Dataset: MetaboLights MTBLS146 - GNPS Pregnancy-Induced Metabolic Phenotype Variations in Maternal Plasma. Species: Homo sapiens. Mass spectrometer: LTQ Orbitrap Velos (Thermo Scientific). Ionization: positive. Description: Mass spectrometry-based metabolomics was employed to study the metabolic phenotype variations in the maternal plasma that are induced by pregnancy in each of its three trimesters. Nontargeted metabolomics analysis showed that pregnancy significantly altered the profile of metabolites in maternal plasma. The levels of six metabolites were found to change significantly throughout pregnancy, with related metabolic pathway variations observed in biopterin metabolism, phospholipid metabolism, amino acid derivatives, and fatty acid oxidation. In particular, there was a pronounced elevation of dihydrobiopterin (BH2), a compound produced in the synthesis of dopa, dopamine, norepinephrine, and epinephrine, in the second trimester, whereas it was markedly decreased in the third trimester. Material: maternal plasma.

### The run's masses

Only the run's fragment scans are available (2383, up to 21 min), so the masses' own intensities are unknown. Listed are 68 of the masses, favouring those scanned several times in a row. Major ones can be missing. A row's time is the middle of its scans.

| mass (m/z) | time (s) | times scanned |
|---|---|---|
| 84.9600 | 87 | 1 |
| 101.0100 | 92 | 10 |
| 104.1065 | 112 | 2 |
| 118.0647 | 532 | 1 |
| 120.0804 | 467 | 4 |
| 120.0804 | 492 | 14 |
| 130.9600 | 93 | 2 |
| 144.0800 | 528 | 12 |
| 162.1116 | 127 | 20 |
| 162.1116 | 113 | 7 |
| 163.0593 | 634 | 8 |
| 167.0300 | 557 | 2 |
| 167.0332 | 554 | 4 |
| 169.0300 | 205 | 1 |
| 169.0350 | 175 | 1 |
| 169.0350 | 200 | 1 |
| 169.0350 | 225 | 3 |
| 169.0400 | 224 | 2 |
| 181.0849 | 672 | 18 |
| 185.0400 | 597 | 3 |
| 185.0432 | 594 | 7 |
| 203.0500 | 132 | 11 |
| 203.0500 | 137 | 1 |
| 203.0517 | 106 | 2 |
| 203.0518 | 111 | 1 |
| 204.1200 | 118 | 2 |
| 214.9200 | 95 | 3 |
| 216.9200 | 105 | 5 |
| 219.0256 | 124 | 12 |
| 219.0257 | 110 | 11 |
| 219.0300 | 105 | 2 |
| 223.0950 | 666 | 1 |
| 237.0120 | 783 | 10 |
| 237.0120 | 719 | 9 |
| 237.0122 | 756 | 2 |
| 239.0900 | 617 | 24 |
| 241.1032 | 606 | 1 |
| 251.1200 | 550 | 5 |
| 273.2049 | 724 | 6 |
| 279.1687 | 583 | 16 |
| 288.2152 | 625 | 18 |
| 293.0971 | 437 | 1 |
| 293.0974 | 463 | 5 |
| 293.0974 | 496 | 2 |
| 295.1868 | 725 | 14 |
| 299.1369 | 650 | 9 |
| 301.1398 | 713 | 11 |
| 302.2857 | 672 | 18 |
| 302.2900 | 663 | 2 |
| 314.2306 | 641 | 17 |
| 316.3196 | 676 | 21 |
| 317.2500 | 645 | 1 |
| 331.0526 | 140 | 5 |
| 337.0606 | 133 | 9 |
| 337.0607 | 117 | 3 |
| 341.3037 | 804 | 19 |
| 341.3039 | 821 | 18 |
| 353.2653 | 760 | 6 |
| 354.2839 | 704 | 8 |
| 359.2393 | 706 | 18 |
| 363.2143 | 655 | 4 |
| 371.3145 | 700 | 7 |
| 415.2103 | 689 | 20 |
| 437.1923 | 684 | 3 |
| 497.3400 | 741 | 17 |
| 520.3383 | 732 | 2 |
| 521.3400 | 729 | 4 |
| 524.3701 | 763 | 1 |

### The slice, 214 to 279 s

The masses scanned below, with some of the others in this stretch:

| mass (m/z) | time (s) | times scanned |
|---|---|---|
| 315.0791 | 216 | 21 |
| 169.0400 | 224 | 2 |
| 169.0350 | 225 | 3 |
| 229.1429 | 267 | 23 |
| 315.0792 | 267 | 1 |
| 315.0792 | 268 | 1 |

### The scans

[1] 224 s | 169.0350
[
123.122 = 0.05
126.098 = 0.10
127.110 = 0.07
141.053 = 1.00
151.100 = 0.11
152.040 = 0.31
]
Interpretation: The ion is C5H5N4O3+. This scan alone may not settle the call. Much of the strong signal is not assigned to this ion.

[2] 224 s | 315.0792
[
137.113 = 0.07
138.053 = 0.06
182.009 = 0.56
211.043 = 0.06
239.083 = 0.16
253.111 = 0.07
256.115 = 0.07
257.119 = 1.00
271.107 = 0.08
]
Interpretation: Ion formula probably C10H16N2NaO8+. This scan alone may not settle the call. Much of the strong signal is not assigned to this ion.

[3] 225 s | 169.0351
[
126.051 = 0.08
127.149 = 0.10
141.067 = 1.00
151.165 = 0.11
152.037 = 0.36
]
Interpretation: The ion is C5H5N4O3+. This scan alone may not settle the call. Much of the strong signal is not assigned to this ion.

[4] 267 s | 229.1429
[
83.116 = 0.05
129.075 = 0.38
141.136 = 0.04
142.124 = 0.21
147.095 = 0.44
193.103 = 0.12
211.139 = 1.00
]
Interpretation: The ion is C12H21O4+. This scan alone may not settle the call. Much of the strong signal is not assigned to this ion.

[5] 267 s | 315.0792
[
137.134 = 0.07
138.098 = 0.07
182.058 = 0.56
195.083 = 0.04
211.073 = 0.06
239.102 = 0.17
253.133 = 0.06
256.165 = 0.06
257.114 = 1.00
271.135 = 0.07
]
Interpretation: Ion formula probably C10H16N2NaO8+. This scan alone may not settle the call. Much of the strong signal is not assigned to this ion.

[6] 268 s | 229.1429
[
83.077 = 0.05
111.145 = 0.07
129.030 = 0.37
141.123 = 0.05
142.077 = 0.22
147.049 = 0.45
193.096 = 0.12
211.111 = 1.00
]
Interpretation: Ion formula probably C12H21O4+. This scan alone may not settle the call. Much of the strong signal is not assigned to this ion.

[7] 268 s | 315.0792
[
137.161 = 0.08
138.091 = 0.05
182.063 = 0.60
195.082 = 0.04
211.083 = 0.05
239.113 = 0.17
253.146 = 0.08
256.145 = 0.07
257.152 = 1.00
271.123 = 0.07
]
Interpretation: Ion formula probably C10H16N2NaO8+. This scan alone may not settle the call. Much of the strong signal is not assigned to this ion.

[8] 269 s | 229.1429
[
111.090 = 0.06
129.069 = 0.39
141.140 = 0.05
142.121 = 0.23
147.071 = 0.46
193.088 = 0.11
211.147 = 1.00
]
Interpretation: Ion formula probably C12H21O4+. This scan alone may not settle the call. Much of the strong signal is not assigned to this ion.

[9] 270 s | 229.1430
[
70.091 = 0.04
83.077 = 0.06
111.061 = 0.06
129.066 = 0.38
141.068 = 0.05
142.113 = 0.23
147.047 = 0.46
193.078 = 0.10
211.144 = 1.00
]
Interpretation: Ion formula probably C12H21O4+. This scan alone may not settle the call. Much of the strong signal is not assigned to this ion.

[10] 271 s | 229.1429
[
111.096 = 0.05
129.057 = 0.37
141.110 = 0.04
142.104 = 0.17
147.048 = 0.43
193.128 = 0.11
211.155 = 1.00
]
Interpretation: Ion formula probably C12H21O4+. This scan alone may not settle the call. Much of the strong signal is not assigned to this ion.

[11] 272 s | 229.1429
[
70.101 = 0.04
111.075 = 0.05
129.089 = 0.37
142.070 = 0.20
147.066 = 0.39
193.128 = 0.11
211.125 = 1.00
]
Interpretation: Ion formula probably C12H21O4+. This scan alone may not settle the call. Much of the strong signal is not assigned to this ion.

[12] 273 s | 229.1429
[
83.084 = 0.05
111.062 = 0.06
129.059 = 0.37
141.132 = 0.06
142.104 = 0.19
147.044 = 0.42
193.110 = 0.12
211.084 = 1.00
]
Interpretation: Ion formula probably C12H21O4+. This scan alone may not settle the call. Much of the strong signal is not assigned to this ion.

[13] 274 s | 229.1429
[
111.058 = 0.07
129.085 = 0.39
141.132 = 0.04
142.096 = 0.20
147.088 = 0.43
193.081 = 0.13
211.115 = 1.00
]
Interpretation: Ion formula probably C12H21O4+. This scan alone may not settle the call. Much of the strong signal is not assigned to this ion.

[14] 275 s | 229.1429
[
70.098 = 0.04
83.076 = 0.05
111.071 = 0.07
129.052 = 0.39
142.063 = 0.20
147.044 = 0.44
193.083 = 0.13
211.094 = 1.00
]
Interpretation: Ion formula probably C12H21O4+. This scan alone may not settle the call. Much of the strong signal is not assigned to this ion.

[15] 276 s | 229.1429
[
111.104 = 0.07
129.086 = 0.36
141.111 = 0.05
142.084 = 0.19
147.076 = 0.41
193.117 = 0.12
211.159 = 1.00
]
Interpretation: Ion formula probably C12H21O4+. This scan alone may not settle the call. Much of the strong signal is not assigned to this ion.

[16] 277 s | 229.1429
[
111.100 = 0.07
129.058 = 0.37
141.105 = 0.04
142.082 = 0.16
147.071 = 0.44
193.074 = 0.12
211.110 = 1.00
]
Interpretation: Ion formula probably C12H21O4+. This scan alone may not settle the call. Much of the strong signal is not assigned to this ion.

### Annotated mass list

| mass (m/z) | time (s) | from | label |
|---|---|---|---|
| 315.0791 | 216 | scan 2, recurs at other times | tentatively C10H16N2NaO8+ (the spectrum may be mixed) (perhaps background, or a peak's tail) |
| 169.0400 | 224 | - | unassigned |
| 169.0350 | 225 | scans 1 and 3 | probably C5H5N4O3+ (the spectrum may be mixed) |
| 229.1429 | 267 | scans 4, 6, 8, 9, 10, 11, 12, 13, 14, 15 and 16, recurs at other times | probably C12H21O4+ (the spectrum may be mixed) (perhaps background, or a peak's tail) |
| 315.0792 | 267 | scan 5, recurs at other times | tentatively C10H16N2NaO8+ (the spectrum may be mixed) (perhaps background, or a peak's tail) |
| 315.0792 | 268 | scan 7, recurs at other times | tentatively C10H16N2NaO8+ (the spectrum may be mixed) (perhaps background, or a peak's tail) |